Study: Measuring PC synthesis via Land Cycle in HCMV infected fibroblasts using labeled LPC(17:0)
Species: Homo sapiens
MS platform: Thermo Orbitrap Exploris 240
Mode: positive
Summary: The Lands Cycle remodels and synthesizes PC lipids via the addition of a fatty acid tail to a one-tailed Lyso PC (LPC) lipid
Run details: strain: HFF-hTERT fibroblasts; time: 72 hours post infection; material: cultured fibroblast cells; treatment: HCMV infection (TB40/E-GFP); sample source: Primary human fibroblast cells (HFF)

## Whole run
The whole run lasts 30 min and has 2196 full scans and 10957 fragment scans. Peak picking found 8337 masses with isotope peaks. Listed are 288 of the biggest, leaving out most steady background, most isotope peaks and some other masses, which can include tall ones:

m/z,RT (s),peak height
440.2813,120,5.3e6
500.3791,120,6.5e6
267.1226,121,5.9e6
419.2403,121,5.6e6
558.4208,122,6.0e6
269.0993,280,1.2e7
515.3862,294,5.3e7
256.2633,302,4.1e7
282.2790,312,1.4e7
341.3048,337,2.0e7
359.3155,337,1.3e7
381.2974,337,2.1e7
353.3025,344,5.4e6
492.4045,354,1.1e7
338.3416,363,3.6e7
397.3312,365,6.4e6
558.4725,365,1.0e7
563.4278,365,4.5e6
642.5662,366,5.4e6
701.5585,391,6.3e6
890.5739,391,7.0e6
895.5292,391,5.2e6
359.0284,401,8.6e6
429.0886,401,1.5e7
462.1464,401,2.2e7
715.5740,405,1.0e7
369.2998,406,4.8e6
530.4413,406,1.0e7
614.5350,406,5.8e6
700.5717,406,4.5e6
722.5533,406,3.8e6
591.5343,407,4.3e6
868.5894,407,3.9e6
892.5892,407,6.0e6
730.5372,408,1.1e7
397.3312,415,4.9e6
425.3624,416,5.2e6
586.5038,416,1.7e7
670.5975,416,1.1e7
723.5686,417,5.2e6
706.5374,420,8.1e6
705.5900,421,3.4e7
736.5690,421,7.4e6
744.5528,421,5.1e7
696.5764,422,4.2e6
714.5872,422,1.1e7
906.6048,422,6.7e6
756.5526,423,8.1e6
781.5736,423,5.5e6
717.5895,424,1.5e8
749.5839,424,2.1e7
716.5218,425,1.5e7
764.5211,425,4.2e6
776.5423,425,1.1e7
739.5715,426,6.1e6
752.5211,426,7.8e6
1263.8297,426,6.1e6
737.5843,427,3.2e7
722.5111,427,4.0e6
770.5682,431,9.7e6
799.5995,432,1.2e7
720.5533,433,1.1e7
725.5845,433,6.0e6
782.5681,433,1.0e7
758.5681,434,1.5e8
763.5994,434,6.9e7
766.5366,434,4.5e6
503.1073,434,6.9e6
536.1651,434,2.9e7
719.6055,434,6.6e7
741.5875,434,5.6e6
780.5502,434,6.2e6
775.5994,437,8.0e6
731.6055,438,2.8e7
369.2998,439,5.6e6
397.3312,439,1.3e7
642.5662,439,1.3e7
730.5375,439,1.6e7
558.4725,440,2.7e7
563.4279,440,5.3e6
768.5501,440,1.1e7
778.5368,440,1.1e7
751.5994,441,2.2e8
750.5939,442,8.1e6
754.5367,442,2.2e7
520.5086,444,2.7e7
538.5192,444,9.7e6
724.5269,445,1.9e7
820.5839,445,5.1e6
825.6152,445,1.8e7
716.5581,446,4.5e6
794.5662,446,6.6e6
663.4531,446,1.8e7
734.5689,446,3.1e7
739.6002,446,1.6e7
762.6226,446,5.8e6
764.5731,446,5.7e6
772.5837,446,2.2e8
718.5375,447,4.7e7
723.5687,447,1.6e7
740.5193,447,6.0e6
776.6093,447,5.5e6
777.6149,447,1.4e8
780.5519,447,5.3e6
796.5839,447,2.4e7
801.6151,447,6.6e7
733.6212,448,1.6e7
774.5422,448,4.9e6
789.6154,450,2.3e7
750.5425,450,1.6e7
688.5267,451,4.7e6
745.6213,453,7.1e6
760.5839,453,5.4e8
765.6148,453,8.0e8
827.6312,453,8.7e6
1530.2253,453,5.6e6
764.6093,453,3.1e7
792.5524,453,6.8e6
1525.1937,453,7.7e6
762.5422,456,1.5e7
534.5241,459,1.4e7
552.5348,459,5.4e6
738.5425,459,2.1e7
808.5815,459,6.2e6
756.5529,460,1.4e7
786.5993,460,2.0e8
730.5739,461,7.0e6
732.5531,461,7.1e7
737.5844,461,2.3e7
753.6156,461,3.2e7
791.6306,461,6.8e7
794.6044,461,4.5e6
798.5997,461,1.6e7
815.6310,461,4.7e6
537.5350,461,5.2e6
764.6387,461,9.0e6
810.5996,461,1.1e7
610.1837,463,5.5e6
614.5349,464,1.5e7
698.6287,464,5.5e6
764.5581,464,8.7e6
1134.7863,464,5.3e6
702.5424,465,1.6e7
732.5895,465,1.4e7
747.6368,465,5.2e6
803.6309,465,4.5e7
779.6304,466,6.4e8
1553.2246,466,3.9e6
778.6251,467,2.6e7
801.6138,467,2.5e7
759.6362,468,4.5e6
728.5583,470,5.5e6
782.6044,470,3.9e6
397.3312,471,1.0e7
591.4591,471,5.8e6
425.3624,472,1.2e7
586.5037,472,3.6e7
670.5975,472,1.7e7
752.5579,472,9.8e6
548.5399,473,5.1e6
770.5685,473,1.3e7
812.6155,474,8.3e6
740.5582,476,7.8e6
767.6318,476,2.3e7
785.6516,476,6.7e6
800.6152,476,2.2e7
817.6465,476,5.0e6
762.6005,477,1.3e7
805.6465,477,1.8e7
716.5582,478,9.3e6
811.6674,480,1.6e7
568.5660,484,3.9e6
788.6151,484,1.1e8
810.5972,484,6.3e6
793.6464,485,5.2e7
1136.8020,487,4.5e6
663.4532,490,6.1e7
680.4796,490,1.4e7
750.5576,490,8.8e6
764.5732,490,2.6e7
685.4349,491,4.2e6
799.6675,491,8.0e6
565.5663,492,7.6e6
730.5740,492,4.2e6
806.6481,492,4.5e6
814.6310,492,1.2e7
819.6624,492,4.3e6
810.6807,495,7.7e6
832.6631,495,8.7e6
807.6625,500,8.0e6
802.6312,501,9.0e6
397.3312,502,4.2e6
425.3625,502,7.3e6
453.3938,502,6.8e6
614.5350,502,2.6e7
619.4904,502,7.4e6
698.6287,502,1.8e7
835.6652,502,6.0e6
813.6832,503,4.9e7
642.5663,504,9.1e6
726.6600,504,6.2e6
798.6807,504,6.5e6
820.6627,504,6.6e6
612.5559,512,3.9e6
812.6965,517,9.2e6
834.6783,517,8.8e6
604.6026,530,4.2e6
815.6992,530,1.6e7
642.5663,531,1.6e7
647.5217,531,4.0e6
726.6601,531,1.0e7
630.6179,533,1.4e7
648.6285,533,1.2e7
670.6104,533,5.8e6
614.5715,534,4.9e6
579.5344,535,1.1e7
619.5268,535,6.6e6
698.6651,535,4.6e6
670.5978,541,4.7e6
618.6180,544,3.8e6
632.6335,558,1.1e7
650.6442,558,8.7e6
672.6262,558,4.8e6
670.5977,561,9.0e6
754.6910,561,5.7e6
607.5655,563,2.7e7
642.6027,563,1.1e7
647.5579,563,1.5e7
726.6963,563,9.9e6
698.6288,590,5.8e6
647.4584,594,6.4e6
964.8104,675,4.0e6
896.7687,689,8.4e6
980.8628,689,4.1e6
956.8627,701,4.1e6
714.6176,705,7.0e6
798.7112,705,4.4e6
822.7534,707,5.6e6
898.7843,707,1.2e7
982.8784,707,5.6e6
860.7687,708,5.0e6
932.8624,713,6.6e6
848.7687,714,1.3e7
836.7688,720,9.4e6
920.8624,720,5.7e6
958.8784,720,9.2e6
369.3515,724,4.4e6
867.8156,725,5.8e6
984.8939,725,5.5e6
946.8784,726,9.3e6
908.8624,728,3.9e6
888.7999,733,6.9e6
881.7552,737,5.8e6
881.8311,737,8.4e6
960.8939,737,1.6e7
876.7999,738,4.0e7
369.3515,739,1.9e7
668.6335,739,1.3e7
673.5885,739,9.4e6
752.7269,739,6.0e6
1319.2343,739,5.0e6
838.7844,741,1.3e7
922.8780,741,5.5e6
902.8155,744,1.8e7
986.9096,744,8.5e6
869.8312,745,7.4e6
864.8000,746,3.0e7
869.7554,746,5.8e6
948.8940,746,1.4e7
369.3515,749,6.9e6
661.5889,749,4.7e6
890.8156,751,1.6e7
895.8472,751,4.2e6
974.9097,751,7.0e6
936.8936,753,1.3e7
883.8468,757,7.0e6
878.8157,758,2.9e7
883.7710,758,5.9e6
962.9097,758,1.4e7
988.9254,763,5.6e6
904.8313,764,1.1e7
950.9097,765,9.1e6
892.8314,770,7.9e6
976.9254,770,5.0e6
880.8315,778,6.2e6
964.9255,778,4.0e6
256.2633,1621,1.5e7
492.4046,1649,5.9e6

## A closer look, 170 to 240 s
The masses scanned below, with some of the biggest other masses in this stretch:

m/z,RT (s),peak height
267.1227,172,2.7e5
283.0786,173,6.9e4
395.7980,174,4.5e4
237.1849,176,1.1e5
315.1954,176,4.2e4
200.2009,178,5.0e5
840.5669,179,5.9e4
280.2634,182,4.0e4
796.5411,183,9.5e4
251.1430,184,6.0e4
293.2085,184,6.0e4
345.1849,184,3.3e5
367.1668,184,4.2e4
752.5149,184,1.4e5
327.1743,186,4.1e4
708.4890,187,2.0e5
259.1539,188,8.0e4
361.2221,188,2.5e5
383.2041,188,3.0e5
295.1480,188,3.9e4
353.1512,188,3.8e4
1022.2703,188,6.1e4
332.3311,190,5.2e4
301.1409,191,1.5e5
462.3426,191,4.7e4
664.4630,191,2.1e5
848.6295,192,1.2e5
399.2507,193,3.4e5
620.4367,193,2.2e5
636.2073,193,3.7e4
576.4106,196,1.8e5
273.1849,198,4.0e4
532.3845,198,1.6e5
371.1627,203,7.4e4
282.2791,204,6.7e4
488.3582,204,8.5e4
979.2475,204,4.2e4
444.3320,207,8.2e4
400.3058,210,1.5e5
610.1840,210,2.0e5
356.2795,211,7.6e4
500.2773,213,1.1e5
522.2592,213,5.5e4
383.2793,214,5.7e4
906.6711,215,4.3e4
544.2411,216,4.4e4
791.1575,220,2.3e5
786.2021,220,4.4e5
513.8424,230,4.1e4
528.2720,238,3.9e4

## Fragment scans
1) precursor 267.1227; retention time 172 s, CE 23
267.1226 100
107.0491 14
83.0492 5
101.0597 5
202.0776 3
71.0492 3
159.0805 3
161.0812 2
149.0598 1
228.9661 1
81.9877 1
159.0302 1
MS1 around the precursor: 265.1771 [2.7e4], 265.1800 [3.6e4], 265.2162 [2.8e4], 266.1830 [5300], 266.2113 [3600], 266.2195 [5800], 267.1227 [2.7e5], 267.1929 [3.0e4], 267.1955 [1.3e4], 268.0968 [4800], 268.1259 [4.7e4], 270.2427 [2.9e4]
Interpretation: Ion formula C14H19O5+; adduct and structure open.
Annotated peaks:
- 71.0492: C4H7O+
- 83.0492: C5H7O+
- 101.0597: C5H9O2+
- 107.0491: C7H7O+
- 149.0598: C9H9O2+
- 159.0805: C11H11O+
- 161.0812: C7H13O4+
- 267.1226: C14H19O5+ precursor

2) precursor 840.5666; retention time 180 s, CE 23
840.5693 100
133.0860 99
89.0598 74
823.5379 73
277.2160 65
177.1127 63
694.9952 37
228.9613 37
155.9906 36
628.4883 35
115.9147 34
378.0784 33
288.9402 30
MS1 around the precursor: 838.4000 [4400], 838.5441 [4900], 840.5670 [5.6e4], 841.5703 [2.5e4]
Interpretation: Best ion formula, uncertain: C42H82NO15+. A better scan would help confirm this.
Annotated peaks:
- 89.0598: C4H9O2+
- 133.0860: C6H13O3+
- 177.1127: C8H17O4+
- 277.2160: C18H29O2+
- 378.0784: C14H18O12+•
- 840.5693: C42H82NO15+ precursor

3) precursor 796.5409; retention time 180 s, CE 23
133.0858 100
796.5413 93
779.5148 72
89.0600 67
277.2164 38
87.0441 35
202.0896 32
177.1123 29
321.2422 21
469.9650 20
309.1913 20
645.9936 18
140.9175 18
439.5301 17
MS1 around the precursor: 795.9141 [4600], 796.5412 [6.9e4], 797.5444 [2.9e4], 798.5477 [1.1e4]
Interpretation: [M+NH4]+ of C40H74O14; best candidate, uncertain: Triton X-100.13, CC(C)(C)CC(C)(C)c1ccc(OCCOCCOCCOCCOCCOCCOCCOCCOCCOCCOCCOCCOCCO)cc1. A better scan would help confirm this.
Annotated peaks:
- 87.0441: C4H7O2+
- 89.0600: C4H9O2+
- 133.0858: C6H13O3+
- 177.1123: C8H17O4+
- 277.2164: C18H29O2+
- 309.1913: C14H29O7+
- 321.2422: C20H33O3+
- 779.5148: C40H75O14+
- 796.5413: C40H78NO14+ precursor
Candidates for C40H74O14 [M+NH4]+, with the chance of each:
- Triton X-100.13, CC(C)(C)CC(C)(C)c1ccc(OCCOCCOCCOCCOCCOCCOCCOCCOCCOCCOCCOCCOCCO)cc1, p=51%
- CCCCCCCCc1ccc(OCCOCCOCCOCCOCCOCCOCCOCCOCCOCCOCCOCCOCCO)cc1, p=14%
- none of these, p=35%

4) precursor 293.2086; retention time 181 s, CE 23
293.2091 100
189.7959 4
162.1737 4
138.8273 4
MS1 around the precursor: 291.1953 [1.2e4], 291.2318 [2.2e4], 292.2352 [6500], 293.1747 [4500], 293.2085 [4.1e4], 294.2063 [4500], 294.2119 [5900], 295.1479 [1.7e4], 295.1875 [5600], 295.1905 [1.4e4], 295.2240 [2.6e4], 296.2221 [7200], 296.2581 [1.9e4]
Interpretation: Best ion formula, uncertain: C16H30NaO3+. This ion alone may not settle the call.

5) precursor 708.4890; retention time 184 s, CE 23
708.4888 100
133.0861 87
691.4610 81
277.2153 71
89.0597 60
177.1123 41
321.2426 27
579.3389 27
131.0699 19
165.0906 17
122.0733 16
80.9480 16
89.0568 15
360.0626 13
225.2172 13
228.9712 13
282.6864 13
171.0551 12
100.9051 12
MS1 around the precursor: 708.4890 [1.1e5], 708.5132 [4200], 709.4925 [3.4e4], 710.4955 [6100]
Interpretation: Likely formula C36H66O12 ([M+NH4]+, ion C36H70NO12+).
Annotated peaks:
- 89.0597: C4H9O2+
- 122.0733: C8H10O+•
- 131.0699: C6H11O3+
- 133.0861: C6H13O3+
- 165.0906: C10H13O2+
- 177.1123: C8H17O4+
- 277.2153: C18H29O2+
- 321.2426: C20H33O3+
- 579.3389: C28H51O12+
- 691.4610: C36H67O12+
- 708.4888: C36H70NO12+ precursor
Candidates for C36H66O12 [M+NH4]+, with the chance of each:
- CCCCCCCCc1ccc(OCCOCCOCCOCCOCCOCCOCCOCCOCCOCCOCCO)cc1, p=42%
- Octoxynol-11, CC(C)(C)CC(C)(C)c1ccc(OCCOCCOCCOCCOCCOCCOCCOCCOCCOCCOCCO)cc1, p=36%
- none of these, p=22%

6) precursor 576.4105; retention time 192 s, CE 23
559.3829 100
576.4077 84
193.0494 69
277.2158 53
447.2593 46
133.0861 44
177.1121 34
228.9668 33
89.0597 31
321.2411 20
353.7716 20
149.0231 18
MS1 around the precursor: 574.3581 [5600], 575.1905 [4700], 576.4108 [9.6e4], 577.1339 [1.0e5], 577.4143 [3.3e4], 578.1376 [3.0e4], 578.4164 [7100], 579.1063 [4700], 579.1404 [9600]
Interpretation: Likely formula C30H54O9 ([M+NH4]+, ion C30H58NO9+). Class: Benzene and substituted derivatives.
Annotated peaks:
- 89.0597: C4H9O2+
- 133.0861: C6H13O3+
- 149.0231: C8H5O3+
- 177.1121: C8H17O4+
- 193.0494: C10H9O4+
- 277.2158: C18H29O2+
- 447.2593: C22H39O9+
- 559.3829: C30H55O9+
- 576.4077: C30H58NO9+ precursor
Candidates for C30H54O9 [M+NH4]+, with the chance of each:
- Anapoe-X-114, CC(C)(C)CC(C)(C)c1ccc(OCCOCCOCCOCCOCCOCCOCCOCCO)cc1, p=48%
- CCCCCCCCc1ccc(OCCOCCOCCOCCOCCOCCOCCOCCO)cc1, p=4%
- none of these, p=48%

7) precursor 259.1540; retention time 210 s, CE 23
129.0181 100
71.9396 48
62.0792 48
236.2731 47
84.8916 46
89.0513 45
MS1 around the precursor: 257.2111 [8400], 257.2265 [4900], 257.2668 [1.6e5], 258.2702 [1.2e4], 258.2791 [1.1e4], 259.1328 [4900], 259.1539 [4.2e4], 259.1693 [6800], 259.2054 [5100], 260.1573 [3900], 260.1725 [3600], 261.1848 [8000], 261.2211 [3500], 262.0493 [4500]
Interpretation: Best ion formula, uncertain: C13H23O5+. A better scan would help confirm this.

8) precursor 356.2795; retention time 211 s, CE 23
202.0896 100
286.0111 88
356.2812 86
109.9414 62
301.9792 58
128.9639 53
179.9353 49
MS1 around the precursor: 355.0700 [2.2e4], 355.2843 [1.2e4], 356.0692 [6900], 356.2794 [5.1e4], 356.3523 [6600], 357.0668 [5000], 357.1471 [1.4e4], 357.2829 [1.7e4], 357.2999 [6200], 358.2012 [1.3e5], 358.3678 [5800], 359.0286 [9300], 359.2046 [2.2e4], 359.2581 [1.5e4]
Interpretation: Best ion formula, uncertain: C20H38NO4+. A better scan would help confirm this.

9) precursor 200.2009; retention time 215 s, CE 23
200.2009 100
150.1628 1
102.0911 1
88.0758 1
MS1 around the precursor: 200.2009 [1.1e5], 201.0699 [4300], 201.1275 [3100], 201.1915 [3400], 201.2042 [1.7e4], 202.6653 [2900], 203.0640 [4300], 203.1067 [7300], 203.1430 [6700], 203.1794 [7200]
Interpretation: Likely formula C12H25NO ([M+H]+, ion C12H26NO+).
Annotated peaks:
- 88.0758: C4H10NO+
- 102.0911: C5H12NO+
- 200.2009: C12H26NO+ precursor
Candidates for C12H25NO [M+H]+, with the chance of each:
- Dodecanamide, CCCCCCCCCCCC(N)=O, p=37%
- N-(8-methylnonyl)acetamide, CC(=O)NCCCCCCCC(C)C, p=7%
- N-octylbutanamide, CCCCCCCCNC(=O)CCC, p=4%
- none of these, p=52%

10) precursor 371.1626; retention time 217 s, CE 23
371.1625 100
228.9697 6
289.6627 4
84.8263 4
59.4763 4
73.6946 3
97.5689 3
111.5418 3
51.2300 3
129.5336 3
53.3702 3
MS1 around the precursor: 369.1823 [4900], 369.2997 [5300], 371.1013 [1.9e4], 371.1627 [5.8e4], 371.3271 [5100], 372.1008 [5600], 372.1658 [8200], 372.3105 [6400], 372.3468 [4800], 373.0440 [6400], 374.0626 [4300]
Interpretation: Likely siloxane background ion. A better scan would help confirm this.

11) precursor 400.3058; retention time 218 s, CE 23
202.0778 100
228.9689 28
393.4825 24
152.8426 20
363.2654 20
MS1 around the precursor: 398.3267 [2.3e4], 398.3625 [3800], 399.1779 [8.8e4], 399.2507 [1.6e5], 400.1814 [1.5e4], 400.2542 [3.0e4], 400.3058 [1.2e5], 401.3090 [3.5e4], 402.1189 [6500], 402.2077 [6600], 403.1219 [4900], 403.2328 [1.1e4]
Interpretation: Best ion formula, uncertain: C22H42NO5+. A better scan would help confirm this.

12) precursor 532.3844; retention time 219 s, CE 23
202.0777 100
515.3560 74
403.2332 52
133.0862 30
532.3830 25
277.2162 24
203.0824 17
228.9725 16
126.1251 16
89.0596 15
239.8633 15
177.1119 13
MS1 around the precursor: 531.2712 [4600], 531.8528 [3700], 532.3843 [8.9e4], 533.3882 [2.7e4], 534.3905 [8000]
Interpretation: [M+NH4]+ of C28H50O8; best candidate, uncertain: CC(C)(C)CC(C)(C)c1ccc(OCCOCCOCCOCCOCCOCCOCCO)cc1. Class: Benzene and substituted derivatives.
Annotated peaks:
- 202.0777: C16H10+•
- 277.2162: C18H29O2+
- 403.2332: C20H35O8+
- 532.3830: C28H54NO8+ precursor
Candidates for C28H50O8 [M+NH4]+, with the chance of each:
- CC(C)(C)CC(C)(C)c1ccc(OCCOCCOCCOCCOCCOCCOCCO)cc1, p=67%
- CCCCCC(C)(C)c1ccc(OCCOCCOCCOCCOCCOCCOCCO)cc1, p=4%
- none of these, p=29%

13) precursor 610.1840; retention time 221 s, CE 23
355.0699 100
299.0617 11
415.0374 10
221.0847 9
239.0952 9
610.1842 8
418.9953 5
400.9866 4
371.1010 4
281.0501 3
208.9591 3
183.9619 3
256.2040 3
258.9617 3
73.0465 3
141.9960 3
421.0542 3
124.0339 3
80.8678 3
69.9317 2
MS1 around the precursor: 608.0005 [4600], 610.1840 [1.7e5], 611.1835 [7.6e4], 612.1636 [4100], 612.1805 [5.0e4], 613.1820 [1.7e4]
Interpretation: Likely siloxane background ion.

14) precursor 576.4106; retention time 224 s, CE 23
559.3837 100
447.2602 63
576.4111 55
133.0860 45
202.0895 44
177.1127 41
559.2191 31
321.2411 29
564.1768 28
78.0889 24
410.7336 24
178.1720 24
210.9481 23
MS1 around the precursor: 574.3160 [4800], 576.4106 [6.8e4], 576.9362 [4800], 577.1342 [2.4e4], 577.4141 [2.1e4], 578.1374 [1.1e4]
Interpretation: Best ion formula, uncertain: C30H58NO9+. A better scan would help confirm this.

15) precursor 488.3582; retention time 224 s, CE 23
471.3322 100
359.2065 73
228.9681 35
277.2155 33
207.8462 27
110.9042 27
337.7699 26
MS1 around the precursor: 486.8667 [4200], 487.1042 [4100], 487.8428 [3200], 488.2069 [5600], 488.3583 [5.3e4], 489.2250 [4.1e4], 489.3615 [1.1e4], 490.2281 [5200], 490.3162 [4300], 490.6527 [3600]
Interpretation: [M+NH4]+ of C26H46O7; best candidate, uncertain: CC(C)(C)CC(C)(C)c1ccc(OCCOCCOCCOCCOCCOCCO)cc1.
Annotated peaks:
- 359.2065: C18H31O7+
- 471.3322: C26H47O7+
Candidates for C26H46O7 [M+NH4]+, with the chance of each:
- CC(C)(C)CC(C)(C)c1ccc(OCCOCCOCCOCCOCCOCCO)cc1, p=61%
- none of these, p=39%

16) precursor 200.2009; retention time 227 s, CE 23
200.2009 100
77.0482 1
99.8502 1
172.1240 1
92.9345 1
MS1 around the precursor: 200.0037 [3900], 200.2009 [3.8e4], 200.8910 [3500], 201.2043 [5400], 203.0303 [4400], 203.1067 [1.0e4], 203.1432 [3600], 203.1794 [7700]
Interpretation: Best ion formula, uncertain: C12H26NO+.

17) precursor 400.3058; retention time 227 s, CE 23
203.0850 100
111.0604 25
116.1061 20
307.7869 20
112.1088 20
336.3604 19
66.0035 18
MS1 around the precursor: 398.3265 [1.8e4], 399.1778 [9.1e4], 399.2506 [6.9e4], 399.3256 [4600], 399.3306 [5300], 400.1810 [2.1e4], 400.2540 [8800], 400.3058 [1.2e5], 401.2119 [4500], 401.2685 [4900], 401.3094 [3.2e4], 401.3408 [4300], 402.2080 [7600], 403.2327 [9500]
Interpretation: Best ion formula, uncertain: C22H42NO5+. A better scan would help confirm this.

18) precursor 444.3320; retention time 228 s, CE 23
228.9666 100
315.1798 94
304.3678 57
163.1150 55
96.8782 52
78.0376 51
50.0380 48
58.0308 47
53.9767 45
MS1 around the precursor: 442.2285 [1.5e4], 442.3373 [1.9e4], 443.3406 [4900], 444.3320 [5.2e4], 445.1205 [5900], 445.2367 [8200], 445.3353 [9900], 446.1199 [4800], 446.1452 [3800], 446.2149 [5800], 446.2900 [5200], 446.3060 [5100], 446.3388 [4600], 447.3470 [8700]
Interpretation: Best ion formula, uncertain: C24H46NO6+. A better scan would help confirm this. Some main peaks are unassigned, so the spectrum may be mixed.

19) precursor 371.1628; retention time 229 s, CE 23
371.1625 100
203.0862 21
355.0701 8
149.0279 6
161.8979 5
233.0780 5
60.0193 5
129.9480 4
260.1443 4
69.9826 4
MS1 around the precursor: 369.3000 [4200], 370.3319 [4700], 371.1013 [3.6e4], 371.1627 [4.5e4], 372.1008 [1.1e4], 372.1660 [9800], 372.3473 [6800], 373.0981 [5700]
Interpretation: Likely siloxane background ion. A better scan would help confirm this.

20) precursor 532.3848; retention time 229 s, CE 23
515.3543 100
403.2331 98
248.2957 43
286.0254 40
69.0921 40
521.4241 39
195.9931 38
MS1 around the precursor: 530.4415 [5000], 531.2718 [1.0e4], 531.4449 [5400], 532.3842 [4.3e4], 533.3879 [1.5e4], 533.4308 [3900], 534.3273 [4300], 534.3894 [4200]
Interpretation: Best ion formula, uncertain: C28H54NO8+. A better scan would help confirm this.

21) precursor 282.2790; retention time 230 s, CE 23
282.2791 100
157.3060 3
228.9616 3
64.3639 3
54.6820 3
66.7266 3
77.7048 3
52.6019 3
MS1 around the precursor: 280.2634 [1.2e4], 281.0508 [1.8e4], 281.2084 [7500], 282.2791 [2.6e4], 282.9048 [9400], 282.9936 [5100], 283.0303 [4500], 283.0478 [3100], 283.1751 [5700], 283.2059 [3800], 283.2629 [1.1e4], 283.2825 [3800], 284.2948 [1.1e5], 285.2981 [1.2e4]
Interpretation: Best ion formula, uncertain: C18H36NO+. A better scan would help confirm this.

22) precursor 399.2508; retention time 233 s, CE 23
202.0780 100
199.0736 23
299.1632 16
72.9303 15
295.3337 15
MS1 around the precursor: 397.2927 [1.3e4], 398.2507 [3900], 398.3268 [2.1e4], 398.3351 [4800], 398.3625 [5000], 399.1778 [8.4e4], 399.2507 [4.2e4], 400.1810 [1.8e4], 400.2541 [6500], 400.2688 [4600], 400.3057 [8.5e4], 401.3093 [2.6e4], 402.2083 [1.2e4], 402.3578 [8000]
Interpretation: Best ion formula, uncertain: C18H40O7P+. The spectrum may be mixed.

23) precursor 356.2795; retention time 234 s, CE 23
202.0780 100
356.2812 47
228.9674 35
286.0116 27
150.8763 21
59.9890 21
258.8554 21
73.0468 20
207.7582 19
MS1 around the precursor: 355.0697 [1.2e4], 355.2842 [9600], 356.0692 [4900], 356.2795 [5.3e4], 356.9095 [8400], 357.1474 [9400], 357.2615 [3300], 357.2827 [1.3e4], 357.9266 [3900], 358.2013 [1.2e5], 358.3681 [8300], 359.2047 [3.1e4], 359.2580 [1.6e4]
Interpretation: Likely siloxane background ion. A better scan would help confirm this.

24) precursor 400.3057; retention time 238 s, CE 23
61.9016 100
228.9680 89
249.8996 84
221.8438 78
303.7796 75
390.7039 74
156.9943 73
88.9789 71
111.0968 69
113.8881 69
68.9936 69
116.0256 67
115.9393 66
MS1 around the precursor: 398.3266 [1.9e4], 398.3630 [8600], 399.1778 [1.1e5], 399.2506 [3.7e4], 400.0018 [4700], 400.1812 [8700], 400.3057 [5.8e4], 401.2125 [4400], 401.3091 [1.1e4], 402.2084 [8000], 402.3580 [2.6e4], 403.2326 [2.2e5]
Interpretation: Best ion formula, uncertain: C22H42NO5+. A better scan would help confirm this.

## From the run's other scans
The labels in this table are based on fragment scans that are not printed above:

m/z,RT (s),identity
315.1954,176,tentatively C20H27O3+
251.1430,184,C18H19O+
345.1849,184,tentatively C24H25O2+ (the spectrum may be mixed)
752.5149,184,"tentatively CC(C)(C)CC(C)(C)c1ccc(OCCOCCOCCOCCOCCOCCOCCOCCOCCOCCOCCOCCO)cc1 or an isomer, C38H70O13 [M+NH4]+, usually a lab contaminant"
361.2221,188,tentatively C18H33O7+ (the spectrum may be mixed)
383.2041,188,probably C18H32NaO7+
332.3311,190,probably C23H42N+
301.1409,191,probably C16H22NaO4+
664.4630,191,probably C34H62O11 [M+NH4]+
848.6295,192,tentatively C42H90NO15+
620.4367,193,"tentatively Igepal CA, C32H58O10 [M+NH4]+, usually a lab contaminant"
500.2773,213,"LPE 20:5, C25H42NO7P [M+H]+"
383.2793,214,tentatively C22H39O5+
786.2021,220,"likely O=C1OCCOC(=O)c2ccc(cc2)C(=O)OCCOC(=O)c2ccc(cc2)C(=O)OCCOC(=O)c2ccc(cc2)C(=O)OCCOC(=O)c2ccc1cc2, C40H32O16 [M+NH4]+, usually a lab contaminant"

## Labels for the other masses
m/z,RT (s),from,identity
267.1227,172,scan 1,C14H19O5+
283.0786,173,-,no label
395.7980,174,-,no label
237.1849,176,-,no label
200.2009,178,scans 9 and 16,probably C12H25NO [M+H]+
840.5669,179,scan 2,tentatively C42H82NO15+
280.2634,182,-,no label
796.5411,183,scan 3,"tentatively Triton X-100.13, C40H74O14 [M+NH4]+, usually a lab contaminant"
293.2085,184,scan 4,tentatively C16H30NaO3+
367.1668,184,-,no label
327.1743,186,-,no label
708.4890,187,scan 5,probably C36H66O12 [M+NH4]+
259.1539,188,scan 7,tentatively C13H23O5+
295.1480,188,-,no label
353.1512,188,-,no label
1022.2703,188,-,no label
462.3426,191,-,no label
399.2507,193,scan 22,tentatively C18H40O7P+ (the spectrum may be mixed)
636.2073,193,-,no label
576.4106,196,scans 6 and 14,probably C30H54O9 [M+NH4]+
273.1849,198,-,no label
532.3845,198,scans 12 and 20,"tentatively CC(C)(C)CC(C)(C)c1ccc(OCCOCCOCCOCCOCCOCCOCCO)cc1, C28H50O8 [M+NH4]+, usually a lab contaminant"
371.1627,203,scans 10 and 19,probably a siloxane background ion
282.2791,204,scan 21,tentatively C18H36NO+
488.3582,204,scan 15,"tentatively CC(C)(C)CC(C)(C)c1ccc(OCCOCCOCCOCCOCCOCCO)cc1, C26H46O7 [M+NH4]+, usually a lab contaminant"
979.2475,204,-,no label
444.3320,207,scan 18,tentatively C24H46NO6+ (the spectrum may be mixed)
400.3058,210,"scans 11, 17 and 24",tentatively C22H42NO5+
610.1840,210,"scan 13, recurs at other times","probably a siloxane background ion (perhaps background, or a peak's tail)"
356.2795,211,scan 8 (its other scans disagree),tentatively C20H38NO4+
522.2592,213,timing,probably [M+Na]+ of the molecule that gives 500.2773 (LPE 20:5)
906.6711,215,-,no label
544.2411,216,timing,probably [M+2Na-H]+ of the molecule that gives 500.2773 (LPE 20:5)
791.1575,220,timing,"probably [M+Na]+ of the molecule that gives 786.2021 (C40H32O16), usually a lab contaminant"
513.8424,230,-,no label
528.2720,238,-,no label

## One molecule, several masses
- At 213 s, 3 masses probably come from one molecule, LPE 20:5 (C25H42NO7P): 500.2773 [M+H]+, 522.2592 [M+Na]+ and 544.2411 [M+2Na-H]+.
- At 220 s, 2 masses probably come from one molecule, likely O=C1OCCOC(=O)c2ccc(cc2)C(=O)OCCOC(=O)c2ccc(cc2)C(=O)OCCOC(=O)c2ccc(cc2)C(=O)OCCOC(=O)c2ccc1cc2 (C40H32O16), usually a lab contaminant: 786.2021 [M+NH4]+ and 791.1575 [M+Na]+.